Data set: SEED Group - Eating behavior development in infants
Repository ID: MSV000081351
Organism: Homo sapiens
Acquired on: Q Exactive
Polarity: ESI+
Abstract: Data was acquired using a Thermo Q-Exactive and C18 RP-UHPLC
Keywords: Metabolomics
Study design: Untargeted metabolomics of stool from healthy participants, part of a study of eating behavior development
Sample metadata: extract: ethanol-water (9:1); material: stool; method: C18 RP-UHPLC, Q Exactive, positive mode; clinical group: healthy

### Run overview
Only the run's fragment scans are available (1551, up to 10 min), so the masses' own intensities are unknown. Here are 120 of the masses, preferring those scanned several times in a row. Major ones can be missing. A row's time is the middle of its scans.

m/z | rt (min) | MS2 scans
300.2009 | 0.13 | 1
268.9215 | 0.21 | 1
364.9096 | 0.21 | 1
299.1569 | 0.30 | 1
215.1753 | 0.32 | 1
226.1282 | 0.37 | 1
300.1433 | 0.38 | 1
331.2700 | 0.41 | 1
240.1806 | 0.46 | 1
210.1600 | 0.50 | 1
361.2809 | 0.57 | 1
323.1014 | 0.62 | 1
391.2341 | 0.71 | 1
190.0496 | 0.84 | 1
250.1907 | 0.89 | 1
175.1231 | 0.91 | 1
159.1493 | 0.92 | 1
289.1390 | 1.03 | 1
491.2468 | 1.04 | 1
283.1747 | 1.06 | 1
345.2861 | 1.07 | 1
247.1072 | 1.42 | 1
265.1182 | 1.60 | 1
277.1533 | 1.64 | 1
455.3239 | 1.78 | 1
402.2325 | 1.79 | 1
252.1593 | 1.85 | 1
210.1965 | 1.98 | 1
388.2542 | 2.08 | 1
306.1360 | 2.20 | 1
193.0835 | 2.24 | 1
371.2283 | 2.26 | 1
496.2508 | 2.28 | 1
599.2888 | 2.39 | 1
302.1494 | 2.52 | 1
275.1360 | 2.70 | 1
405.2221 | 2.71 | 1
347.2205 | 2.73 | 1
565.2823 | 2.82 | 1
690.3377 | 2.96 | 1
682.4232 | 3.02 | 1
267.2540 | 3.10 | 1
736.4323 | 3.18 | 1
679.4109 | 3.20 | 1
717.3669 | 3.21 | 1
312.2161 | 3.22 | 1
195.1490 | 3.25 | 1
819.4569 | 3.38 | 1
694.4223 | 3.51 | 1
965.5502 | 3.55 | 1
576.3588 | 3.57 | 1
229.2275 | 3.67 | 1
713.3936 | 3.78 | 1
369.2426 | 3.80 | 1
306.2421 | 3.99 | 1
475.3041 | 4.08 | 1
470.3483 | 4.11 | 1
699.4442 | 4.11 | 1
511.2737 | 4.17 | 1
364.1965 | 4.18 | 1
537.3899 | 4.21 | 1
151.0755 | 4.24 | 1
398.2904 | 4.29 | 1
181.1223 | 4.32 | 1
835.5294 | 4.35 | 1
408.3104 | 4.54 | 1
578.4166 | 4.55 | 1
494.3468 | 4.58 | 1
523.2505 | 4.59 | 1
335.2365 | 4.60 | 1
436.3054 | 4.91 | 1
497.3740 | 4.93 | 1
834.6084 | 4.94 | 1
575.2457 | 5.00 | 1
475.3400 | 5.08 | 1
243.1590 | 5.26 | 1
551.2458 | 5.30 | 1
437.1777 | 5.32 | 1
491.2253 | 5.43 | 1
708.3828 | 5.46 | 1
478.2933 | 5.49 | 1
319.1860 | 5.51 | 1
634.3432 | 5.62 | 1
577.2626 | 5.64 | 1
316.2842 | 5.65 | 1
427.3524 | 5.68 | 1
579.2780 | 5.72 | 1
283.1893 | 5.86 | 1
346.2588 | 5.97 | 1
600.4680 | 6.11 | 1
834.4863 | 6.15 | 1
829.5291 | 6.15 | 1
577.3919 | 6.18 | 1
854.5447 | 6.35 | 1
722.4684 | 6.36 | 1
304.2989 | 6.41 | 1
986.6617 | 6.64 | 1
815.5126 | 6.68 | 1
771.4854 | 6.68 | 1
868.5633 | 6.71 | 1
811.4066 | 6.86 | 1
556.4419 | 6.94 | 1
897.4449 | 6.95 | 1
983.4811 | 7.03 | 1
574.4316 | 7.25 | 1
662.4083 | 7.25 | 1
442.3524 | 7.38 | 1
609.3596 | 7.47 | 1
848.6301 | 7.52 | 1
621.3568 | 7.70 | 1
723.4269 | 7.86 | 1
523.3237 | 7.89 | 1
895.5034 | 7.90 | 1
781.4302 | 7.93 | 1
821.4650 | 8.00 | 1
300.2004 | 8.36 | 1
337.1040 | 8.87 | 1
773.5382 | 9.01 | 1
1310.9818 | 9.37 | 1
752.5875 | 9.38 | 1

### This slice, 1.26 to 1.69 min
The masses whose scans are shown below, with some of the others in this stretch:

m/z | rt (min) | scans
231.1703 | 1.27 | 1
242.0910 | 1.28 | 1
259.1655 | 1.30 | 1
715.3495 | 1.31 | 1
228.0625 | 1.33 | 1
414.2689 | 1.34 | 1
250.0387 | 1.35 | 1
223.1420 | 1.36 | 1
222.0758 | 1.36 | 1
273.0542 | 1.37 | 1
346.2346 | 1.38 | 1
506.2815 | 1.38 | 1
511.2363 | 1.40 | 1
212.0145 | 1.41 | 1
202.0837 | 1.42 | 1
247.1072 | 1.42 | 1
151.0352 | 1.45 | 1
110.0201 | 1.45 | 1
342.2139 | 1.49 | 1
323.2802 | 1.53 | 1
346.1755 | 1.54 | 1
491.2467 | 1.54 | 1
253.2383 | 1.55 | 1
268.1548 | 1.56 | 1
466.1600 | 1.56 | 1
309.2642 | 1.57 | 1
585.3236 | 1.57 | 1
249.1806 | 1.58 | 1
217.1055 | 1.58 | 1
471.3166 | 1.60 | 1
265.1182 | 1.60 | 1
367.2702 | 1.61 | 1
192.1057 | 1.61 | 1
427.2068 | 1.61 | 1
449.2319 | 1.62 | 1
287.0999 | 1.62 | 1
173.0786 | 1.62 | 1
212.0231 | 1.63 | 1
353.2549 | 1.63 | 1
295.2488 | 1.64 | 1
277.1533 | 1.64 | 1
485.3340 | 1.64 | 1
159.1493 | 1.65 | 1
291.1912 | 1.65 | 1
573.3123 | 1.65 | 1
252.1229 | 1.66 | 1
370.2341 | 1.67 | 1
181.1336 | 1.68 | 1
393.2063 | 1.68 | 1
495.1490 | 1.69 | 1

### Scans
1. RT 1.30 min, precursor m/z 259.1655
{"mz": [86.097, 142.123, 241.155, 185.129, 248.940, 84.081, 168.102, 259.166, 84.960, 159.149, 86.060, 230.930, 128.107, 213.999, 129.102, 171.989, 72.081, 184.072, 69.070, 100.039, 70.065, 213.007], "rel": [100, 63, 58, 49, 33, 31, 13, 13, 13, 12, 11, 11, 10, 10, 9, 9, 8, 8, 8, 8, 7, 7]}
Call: Likely formula C12H22N2O4 ([M+H]+, ion C12H23N2O4+).
Peak formulas, by exact mass: 259.166: C12H23N2O4+ precursor | 241.155: C12H21N2O3+ loss of H2O | 185.129: C9H17N2O2+ loss of C3H6O2 | 168.102: C9H14NO2+ loss of C3H9NO2 | 159.149: C8H19N2O+ | 142.123: C8H16NO+ | 129.102: C6H13N2O+ | 128.107: C7H14NO+ | 100.039: C4H6NO2+ | 86.097: C5H12N+ | 86.060: C4H8NO+ | 84.081: C5H10N+ | 72.081: C4H10N+ | 70.065: C4H8N+ | 69.070: C5H9+
Ranked candidates for C12H22N2O4 [M+H]+: CCC(=O)NCCCCCNC(=O)CCC(=O)O (in silico): 0.19 | other: 0.81

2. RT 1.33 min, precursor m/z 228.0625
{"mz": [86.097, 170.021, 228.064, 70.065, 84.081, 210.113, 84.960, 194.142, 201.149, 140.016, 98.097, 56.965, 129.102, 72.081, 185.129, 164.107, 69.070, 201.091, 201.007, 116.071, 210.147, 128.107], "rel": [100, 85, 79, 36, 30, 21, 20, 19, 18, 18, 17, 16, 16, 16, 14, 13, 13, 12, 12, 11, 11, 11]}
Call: Fragments with one fitting formula: 116.071 C5H10NO2+, 86.097 C5H12N+, 84.081 C5H10N+, 72.081 C4H10N+, 70.065 C4H8N+, 69.070 C5H9+. Tentative formulas, best first: C6H15NO6P+, score 0.20. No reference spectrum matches.

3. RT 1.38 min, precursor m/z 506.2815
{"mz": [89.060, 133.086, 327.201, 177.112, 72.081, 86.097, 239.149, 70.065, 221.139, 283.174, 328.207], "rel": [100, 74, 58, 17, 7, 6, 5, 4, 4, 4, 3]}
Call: Likely formula C20H40O13 ([M+NH4]+, ion C20H44NO13+). Likely class: Organooxygen compounds.
Peak formulas, by exact mass: 327.201: C14H31O8+ | 239.149: C10H23O6+ | 177.112: C8H17O4+ | 89.060: C4H9O2+
Ranked candidates for C20H40O13 [M+NH4]+: OCCOCCOCCOCCOCCOCCOCCOC1OC(CO)C(O)C(O)C1O (in silico): 0.20 | other: 0.80

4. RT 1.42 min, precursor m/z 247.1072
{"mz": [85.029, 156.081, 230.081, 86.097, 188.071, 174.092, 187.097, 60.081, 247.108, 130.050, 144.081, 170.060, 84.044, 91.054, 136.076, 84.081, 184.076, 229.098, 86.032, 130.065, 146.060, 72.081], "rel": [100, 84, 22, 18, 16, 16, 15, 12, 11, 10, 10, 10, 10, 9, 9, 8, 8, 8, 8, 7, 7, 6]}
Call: Likely formula C13H14N2O3 ([M+H]+, ion C13H15N2O3+).
Peak formulas, by exact mass: 247.108: C13H15N2O3+ precursor | 230.081: C13H12NO3+ loss of NH3 | 229.098: C13H13N2O2+ loss of H2O | 188.071: C11H10NO2+ loss of C2H5NO | 184.076: C12H10NO+ loss of CH5NO2 | 174.092: C11H12NO+ loss of C2H3NO2 | 170.060: C11H8NO+ loss of C2H7NO2 | 156.081: C11H10N+ loss of C2H5NO3 | 146.060: C9H8NO+ | 144.081: C10H10N+ | 136.076: C8H10NO+ | 130.065: C9H8N+ | 130.050: C5H8NO3+ | 91.054: C7H7+ | 85.029: C4H5O2+ | 84.081: C5H10N+ | 84.044: C4H6NO+ | 72.081: C4H10N+ | 60.081: C3H10N+
Ranked candidates for C13H14N2O3 [M+H]+: O=C(O)C1Cc2c([nH]c3ccccc23)C(CO)N1: 0.20 | other: 0.80

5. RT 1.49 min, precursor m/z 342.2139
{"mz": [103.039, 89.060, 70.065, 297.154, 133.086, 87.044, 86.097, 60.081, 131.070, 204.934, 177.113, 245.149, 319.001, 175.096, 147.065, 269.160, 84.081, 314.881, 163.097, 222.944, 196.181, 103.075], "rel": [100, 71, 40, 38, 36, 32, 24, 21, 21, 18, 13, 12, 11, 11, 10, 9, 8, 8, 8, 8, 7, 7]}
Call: Ion formula C14H32NO8+; adduct and structure open.
Peak formulas, by exact mass: 297.154: C12H25O8+ loss of C2H7N | 269.160: C11H25O7+ loss of C3H7NO | 177.113: C8H17O4+ | 175.096: C8H15O4+ | 163.097: C7H15O4+ | 147.065: C6H11O4+ | 131.070: C6H11O3+ | 103.075: C5H11O2+ | 103.039: C4H7O3+ | 89.060: C4H9O2+ | 87.044: C4H7O2+

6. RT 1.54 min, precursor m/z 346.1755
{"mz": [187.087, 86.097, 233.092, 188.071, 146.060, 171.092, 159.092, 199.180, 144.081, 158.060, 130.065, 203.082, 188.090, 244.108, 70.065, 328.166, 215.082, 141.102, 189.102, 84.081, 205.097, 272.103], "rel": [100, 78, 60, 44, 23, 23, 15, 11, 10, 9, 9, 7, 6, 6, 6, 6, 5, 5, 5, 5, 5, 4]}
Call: Likely formula C18H23N3O4 ([M+H]+, ion C18H24N3O4+). Likely class: Carboxylic acids and derivatives.
Peak formulas, by exact mass: 328.166: C18H22N3O3+ loss of H2O | 272.103: C14H14N3O3+ loss of C4H10O | 244.108: C13H14N3O2+ | 233.092: C12H13N2O3+ | 215.082: C12H11N2O2+ | 205.097: C11H13N2O2+ | 203.082: C11H11N2O2+ | 189.102: C11H13N2O+ | 188.071: C11H10NO2+ | 187.087: C11H11N2O+ | 171.092: C11H11N2+ | 159.092: C10H11N2+ | 158.060: C10H8NO+ | 146.060: C9H8NO+ | 144.081: C10H10N+ | 141.102: C7H13N2O+ | 130.065: C9H8N+ | 86.097: C5H12N+ | 84.081: C5H10N+ | 70.065: C4H8N+

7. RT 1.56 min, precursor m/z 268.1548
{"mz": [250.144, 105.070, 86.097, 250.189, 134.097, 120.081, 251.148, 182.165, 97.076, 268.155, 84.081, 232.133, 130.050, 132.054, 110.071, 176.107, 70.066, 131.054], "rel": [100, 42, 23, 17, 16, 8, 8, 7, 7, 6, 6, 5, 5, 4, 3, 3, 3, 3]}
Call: Likely formula C14H21NO4 ([M+H]+, ion C14H22NO4+).
Peak formulas, by exact mass: 268.155: C14H22NO4+ precursor | 250.144: C14H20NO3+ loss of H2O | 232.133: C14H18NO2+ loss of 2 H2O | 134.097: C9H12N+ | 130.050: C5H8NO3+ | 120.081: C8H10N+ | 105.070: C8H9+ | 86.097: C5H12N+ | 84.081: C5H10N+
Ranked candidates for C14H21NO4 [M+H]+: CC1OC(O)C(NCCc2ccccc2)C(O)C1O (in silico): 0.11 | 2-methyl-6-(2-phenylethylamino)oxane-3,4,5-triol, CC1OC(NCCc2ccccc2)C(O)C(O)C1O: 0.05 | other: 0.84

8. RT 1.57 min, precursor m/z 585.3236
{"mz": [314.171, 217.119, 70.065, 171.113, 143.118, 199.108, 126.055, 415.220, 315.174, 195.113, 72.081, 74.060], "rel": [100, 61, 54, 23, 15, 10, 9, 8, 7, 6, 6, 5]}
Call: Likely formula C26H44N6O9 ([M+H]+, ion C26H45N6O9+). Likely class: Polypeptides.
Peak formulas, by exact mass: 314.171: C14H24N3O5+ | 199.108: C9H15N2O3+ | 195.113: C10H15N2O2+ | 171.113: C8H15N2O2+ | 143.118: C7H15N2O+ | 126.055: C6H8NO2+ | 74.060: C3H8NO+ | 72.081: C4H10N+ | 70.065: C4H8N+

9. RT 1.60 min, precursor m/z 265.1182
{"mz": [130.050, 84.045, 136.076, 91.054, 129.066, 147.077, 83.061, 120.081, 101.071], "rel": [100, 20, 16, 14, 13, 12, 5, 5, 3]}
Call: [M+H]+, C13H16N2O4, N=C(O)CCC(N=C(O)Cc1ccccc1)C(=O)O, Phenylacetylglutamine [level 2].
Peak formulas, by exact mass: 147.077: C5H11N2O3+ | 136.076: C8H10NO+ | 130.050: C5H8NO3+ | 129.066: C5H9N2O2+ | 101.071: C4H9N2O+ | 91.054: C7H7+ benzyl/tropylium | 84.045: C4H6NO+ | 83.061: C4H7N2+

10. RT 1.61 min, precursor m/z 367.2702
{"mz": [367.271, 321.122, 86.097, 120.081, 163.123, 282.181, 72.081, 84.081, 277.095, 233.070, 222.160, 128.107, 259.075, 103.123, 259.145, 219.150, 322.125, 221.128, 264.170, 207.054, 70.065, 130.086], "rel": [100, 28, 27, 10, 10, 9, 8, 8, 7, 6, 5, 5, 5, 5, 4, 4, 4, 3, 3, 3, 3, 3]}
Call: Fragments with one fitting formula: 163.123 C10H15N2+, 130.086 C6H12NO2+, 128.107 C7H14NO+, 120.081 C8H10N+, 103.123 C5H15N2+, 86.097 C5H12N+, 84.081 C5H10N+, 72.081 C4H10N+, 70.065 C4H8N+. No formula scored well. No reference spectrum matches.

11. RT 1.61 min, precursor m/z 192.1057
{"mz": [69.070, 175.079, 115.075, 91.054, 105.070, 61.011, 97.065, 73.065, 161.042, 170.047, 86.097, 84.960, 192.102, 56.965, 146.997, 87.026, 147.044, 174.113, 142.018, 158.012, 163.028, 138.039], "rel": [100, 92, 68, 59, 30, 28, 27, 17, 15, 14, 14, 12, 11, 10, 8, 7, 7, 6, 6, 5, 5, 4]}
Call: Likely formula C8H17NO2S ([M+H]+, ion C8H18NO2S+).
Peak formulas, by exact mass: 175.079: C8H15O2S+ loss of NH3 | 115.075: C6H11O2+ loss of C2H7NS | 105.070: C8H9+ | 97.065: C6H9O+ | 91.054: C7H7+ | 87.026: C4H7S+ | 86.097: C5H12N+ | 73.065: C4H9O+ | 69.070: C5H9+ | 61.011: C2H5S+
Ranked candidates for C8H17NO2S [M+H]+: 6-(2-aminoethylsulfanyl)hexanoic acid, NCCSCCCCCC(=O)O: 0.41 | other: 0.59

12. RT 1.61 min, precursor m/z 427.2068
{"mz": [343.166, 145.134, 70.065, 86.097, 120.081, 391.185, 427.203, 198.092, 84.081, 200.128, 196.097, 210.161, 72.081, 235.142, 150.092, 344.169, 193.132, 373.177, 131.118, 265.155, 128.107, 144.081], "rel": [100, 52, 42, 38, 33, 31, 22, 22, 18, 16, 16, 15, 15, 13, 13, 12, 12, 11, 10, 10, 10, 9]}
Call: Likely formula C20H30N2O8 ([M+H]+, ion C20H31N2O8+). A better scan would help confirm this.
Peak formulas, by exact mass: 427.203: C20H31N2O8+ precursor | 391.185: C20H27N2O6+ loss of 2 H2O | 373.177: C20H25N2O5+ loss of 3 H2O | 343.166: C19H23N2O4+ | 265.155: C14H21N2O3+ | 200.128: C10H18NO3+ | 198.092: C13H12NO+ | 196.097: C10H14NO3+ | 150.092: C9H12NO+ | 145.134: C7H17N2O+ | 144.081: C10H10N+ | 131.118: C6H15N2O+ | 128.107: C7H14NO+ | 120.081: C8H10N+ | 86.097: C5H12N+ | 84.081: C5H10N+ | 72.081: C4H10N+ | 70.065: C4H8N+
Ranked candidates for C20H30N2O8 [M+H]+: CC(C)C(NC(=O)C(Cc1ccccc1)NCC(=O)C(O)C(O)C(O)CO)C(=O)O (in silico): 0.10 | other: 0.90

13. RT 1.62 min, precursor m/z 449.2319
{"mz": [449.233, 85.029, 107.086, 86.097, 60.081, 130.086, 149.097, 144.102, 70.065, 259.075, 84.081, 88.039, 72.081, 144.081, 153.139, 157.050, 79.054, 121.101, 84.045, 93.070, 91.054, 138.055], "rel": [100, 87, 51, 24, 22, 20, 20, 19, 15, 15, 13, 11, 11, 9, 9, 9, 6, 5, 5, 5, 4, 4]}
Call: Fragments with one fitting formula: 153.139 C9H17N2+, 149.097 C10H13O+, 144.102 C7H14NO2+, 144.081 C10H10N+, 138.055 C7H8NO2+, 121.101 C9H13+, 107.086 C8H11+, 93.070 C7H9+, 91.054 C7H7+, 88.039 C3H6NO2+, 86.097 C5H12N+, 85.029 C4H5O2+, 84.081 C5H10N+, 84.045 C4H6NO+, 79.054 C6H7+, 72.081 C4H10N+, 70.065 C4H8N+, 60.081 C3H10N+. Tentative formulas, best first: C20H37N2O7S+, score 0.49. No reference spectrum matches.

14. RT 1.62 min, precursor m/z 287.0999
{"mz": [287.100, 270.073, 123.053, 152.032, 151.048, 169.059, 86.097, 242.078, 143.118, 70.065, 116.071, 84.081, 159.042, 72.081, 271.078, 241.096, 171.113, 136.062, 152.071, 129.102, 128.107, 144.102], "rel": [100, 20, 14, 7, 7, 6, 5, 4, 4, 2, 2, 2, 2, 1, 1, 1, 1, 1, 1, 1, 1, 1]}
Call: Comes out with scan 9, and together they fit one molecule, C13H16N2O4, as [M+H]+ there and [M+Na]+ here. Phenylacetylglutamine, NC(=O)CCC(NC(=O)Cc1ccccc1)C(=O)O; C13H16N2O4, [M+Na]+. No standard was run. Likely class: Carboxylic acids and derivatives.
Peak formulas, by exact mass: 287.100: C13H16N2NaO4+ precursor | 270.073: C13H13NNaO4+ loss of NH3 | 242.078: C12H13NNaO3+ loss of CH3NO | 241.096: C12H14N2NaO2+ loss of CH2O2 | 169.059: C5H10N2NaO3+ | 159.042: C8H8NaO2+ | 152.071: C8H10NO2+ | 152.032: C5H7NNaO3+ | 151.048: C5H8N2NaO2+ | 144.102: C7H14NO2+ | 129.102: C6H13N2O+ | 128.107: C7H14NO+ | 123.053: C4H8N2NaO+ | 116.071: C5H10NO2+ | 86.097: C5H12N+ | 84.081: C5H10N+ | 72.081: C4H10N+ | 70.065: C4H8N+
Ranked candidates for C13H16N2O4 [M+Na]+: Phenylacetylglutamine, NC(=O)CCC(NC(=O)Cc1ccccc1)C(=O)O: 0.92 | other: 0.08

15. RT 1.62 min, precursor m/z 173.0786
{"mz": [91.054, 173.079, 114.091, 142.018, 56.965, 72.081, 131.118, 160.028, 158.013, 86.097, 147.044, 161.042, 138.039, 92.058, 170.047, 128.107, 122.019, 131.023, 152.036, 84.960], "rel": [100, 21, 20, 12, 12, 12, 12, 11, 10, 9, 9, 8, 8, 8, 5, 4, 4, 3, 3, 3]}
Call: Best ion formula, uncertain: C6H14NaO4+. This ion alone may not settle the call. Much of the strong signal is not assigned to this ion.

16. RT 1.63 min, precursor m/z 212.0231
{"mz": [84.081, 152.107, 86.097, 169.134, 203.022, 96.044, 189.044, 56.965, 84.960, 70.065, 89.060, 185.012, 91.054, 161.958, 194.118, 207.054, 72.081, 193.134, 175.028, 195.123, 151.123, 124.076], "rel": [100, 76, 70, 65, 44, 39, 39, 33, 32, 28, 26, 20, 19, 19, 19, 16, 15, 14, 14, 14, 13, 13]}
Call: Losses from the precursor: HCN to 185.012. Fragments with one fitting formula: 96.044 C5H6NO+, 89.060 C4H9O2+, 72.081 C4H10N+, 70.065 C4H8N+. No formula scored well. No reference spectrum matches.

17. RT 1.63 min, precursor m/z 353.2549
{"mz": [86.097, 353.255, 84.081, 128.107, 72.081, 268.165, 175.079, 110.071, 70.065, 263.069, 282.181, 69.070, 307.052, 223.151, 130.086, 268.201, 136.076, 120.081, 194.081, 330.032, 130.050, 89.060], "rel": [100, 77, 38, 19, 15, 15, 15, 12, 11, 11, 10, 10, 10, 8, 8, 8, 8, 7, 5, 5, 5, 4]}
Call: Best ion formula, uncertain: C18H33N4O3+.
Peak formulas, by exact mass: 353.255: C18H33N4O3+ precursor | 282.181: C14H24N3O3+ loss of C4H9N | 268.201: C14H26N3O2+ loss of C4H7NO | 268.165: C13H22N3O3+ loss of C5H11N | 194.081: C10H12NO3+ | 136.076: C8H10NO+ | 130.086: C6H12NO2+ | 130.050: C5H8NO3+ | 128.107: C7H14NO+ | 120.081: C8H10N+ | 110.071: C5H8N3+ | 86.097: C5H12N+ | 84.081: C5H10N+ | 72.081: C4H10N+ | 70.065: C4H8N+ | 69.070: C5H9+

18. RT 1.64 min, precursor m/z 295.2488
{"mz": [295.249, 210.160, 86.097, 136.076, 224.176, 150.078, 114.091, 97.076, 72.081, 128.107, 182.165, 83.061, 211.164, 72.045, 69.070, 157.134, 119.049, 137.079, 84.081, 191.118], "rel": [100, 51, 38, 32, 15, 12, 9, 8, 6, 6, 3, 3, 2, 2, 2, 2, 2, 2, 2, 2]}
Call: Fragments with one fitting formula: 136.076 C8H10NO+, 128.107 C7H14NO+, 114.091 C6H12NO+, 97.076 C5H9N2+, 86.097 C5H12N+, 83.061 C4H7N2+, 72.081 C4H10N+. Tentative formulas, best first: C16H31N4O+, score 0.29. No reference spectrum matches.

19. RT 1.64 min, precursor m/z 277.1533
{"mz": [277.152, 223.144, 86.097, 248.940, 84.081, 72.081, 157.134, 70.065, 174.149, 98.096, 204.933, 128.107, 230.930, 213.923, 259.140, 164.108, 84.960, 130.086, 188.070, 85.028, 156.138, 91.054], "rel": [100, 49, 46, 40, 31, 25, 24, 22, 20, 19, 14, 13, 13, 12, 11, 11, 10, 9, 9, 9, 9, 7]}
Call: Fragments with one fitting formula: 174.149 C9H20NO2+, 164.108 C10H14NO+, 157.134 C8H17N2O+, 156.138 C9H18NO+, 128.107 C7H14NO+, 98.096 C6H12N+, 91.054 C7H7+, 86.097 C5H12N+, 85.028 C4H5O2+, 84.081 C5H10N+, 72.081 C4H10N+, 70.065 C4H8N+. No formula scored well. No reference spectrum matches.

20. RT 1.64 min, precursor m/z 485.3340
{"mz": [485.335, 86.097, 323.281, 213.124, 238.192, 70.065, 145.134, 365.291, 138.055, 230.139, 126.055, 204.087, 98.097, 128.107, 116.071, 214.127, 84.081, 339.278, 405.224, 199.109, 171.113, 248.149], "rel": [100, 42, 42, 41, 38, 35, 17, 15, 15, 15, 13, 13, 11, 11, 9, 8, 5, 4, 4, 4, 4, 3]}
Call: Best ion formula, uncertain: C24H45N4O6+.
Peak formulas, by exact mass: 485.335: C24H45N4O6+ precursor | 323.281: C18H35N4O+ | 248.149: C11H22NO5+ | 238.192: C13H24N3O+ | 230.139: C11H20NO4+ | 213.124: C10H17N2O3+ | 204.087: C8H14NO5+ | 171.113: C8H15N2O2+ | 145.134: C7H17N2O+ | 138.055: C7H8NO2+ | 128.107: C7H14NO+ | 126.055: C6H8NO2+ | 116.071: C5H10NO2+ | 98.097: C6H12N+ | 86.097: C5H12N+ | 84.081: C5H10N+ | 70.065: C4H8N+

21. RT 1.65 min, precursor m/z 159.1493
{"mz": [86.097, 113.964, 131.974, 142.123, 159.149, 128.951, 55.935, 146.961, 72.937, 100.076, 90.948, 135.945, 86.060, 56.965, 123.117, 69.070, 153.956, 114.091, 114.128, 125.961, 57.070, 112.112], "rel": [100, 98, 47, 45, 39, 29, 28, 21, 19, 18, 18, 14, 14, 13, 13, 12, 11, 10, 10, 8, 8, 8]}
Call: [M+H]+ of C8H18N2O; best candidate, uncertain: C3:0 Cadaverine, CCC(=O)NCCCCCN. Much of the strong signal is not assigned to this ion.

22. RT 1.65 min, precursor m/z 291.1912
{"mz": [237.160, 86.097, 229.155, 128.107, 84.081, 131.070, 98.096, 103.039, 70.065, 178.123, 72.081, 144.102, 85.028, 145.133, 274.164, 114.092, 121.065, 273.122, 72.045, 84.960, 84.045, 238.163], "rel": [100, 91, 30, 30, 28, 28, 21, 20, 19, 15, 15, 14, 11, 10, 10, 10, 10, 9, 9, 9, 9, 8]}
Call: Likely formula C13H26N2O5 ([M+H]+, ion C13H27N2O5+).
Peak formulas, by exact mass: 237.160: C13H21N2O2+ loss of 3 H2O | 229.155: C11H21N2O3+ loss of C2H6O2 | 178.123: C11H16NO+ | 145.133: C7H17N2O+ | 144.102: C7H14NO2+ | 131.070: C6H11O3+ | 128.107: C7H14NO+ | 121.065: C8H9O+ | 114.092: C6H12NO+ | 103.039: C4H7O3+ | 98.096: C6H12N+ | 86.097: C5H12N+ | 85.028: C4H5O2+ | 84.081: C5H10N+ | 84.045: C4H6NO+ | 72.081: C4H10N+ | 72.045: C3H6NO+ | 70.065: C4H8N+
Ranked candidates for C13H26N2O5 [M+H]+: CC(=O)NCCCCCN1CC(O)C(O)C(O)C1CO (in silico): 0.19 | other: 0.81

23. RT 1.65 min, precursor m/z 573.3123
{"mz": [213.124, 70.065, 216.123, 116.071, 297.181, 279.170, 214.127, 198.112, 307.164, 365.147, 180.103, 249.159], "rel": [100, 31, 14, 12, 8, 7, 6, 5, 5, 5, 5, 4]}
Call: Likely formula C26H44N4O10 ([M+H]+, ion C26H45N4O10+).
Peak formulas, by exact mass: 307.164: C16H23N2O4+ | 297.181: C15H25N2O4+ | 279.170: C15H23N2O3+ | 249.159: C14H21N2O2+ | 216.123: C10H18NO4+ | 213.124: C10H17N2O3+ | 198.112: C10H16NO3+ | 180.103: C10H14NO2+ | 116.071: C5H10NO2+ | 70.065: C4H8N+

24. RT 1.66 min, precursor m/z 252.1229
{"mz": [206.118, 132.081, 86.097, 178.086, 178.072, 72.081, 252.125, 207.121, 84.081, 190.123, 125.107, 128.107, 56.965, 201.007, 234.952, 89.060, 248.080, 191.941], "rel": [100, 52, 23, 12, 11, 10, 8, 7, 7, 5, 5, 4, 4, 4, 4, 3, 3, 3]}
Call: Likely formula C13H17NO4 ([M+H]+, ion C13H18NO4+). Likely class: Carboxylic acids and derivatives.
Peak formulas, by exact mass: 252.125: C13H18NO4+ precursor | 206.118: C12H16NO2+ loss of CH2O2 | 190.123: C12H16NO+ loss of CH2O3 | 178.086: C10H12NO2+ loss of C3H6O2 | 132.081: C9H10N+ | 128.107: C7H14NO+ | 86.097: C5H12N+ | 84.081: C5H10N+ | 72.081: C4H10N+

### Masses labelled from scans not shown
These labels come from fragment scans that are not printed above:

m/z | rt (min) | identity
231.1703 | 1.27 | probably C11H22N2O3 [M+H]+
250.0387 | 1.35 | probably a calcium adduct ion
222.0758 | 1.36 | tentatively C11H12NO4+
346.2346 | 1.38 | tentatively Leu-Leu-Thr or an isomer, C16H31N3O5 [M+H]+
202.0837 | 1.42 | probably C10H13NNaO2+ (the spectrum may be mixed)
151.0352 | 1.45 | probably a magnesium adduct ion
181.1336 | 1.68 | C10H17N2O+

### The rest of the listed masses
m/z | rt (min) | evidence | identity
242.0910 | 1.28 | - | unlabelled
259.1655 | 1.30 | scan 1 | probably C12H22N2O4 [M+H]+
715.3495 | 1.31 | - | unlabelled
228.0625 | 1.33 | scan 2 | unlabelled
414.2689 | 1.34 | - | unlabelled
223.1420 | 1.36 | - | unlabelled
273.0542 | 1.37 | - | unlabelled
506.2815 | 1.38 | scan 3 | probably C20H40O13 [M+NH4]+
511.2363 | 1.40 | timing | probably [M+Na]+ of the molecule that gives 506.2815 (C20H40O13)
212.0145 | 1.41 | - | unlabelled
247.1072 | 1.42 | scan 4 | probably C13H14N2O3 [M+H]+
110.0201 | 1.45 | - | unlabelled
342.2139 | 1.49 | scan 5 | C14H32NO8+
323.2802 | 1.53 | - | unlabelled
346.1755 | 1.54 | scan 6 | probably C18H23N3O4 [M+H]+
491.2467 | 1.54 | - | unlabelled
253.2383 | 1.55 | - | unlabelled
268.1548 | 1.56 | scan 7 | probably C14H21NO4 [M+H]+
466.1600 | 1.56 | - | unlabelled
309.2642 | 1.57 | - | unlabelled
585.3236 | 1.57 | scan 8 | probably C26H44N6O9 [M+H]+
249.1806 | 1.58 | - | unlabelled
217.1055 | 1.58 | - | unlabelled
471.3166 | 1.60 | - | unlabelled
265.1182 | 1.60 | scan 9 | putatively Phenylacetylglutamine, C13H16N2O4 [M+H]+
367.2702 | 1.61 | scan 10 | unlabelled
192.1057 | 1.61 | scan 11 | probably C8H17NO2S [M+H]+
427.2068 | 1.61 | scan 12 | probably C20H30N2O8 [M+H]+
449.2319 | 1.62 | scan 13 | unlabelled
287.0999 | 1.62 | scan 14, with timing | probably [M+Na]+ of the molecule that gives 265.1182 (putatively Phenylacetylglutamine)
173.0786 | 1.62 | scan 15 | tentatively C6H14NaO4+ (the spectrum may be mixed)
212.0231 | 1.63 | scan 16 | unlabelled
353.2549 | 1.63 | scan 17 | tentatively C18H33N4O3+
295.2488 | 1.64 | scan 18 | unlabelled
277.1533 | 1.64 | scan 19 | unlabelled
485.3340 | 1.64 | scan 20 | tentatively C24H45N4O6+
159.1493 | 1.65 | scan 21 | tentatively C3:0 Cadaverine, C8H18N2O [M+H]+ (the spectrum may be mixed)
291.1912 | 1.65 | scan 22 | probably C13H26N2O5 [M+H]+
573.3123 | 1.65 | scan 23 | probably C26H44N4O10 [M+H]+
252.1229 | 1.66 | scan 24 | probably C13H17NO4 [M+H]+
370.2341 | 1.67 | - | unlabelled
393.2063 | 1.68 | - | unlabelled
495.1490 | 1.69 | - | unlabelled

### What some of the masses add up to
- At 1.38 min, 2 masses probably come from one molecule, C20H40O13: 506.2815 [M+NH4]+ and 511.2363 [M+Na]+.
- At 1.60 min, 2 masses probably come from one molecule, putatively Phenylacetylglutamine (C13H16N2O4): 265.1182 [M+H]+ and 287.0999 [M+Na]+.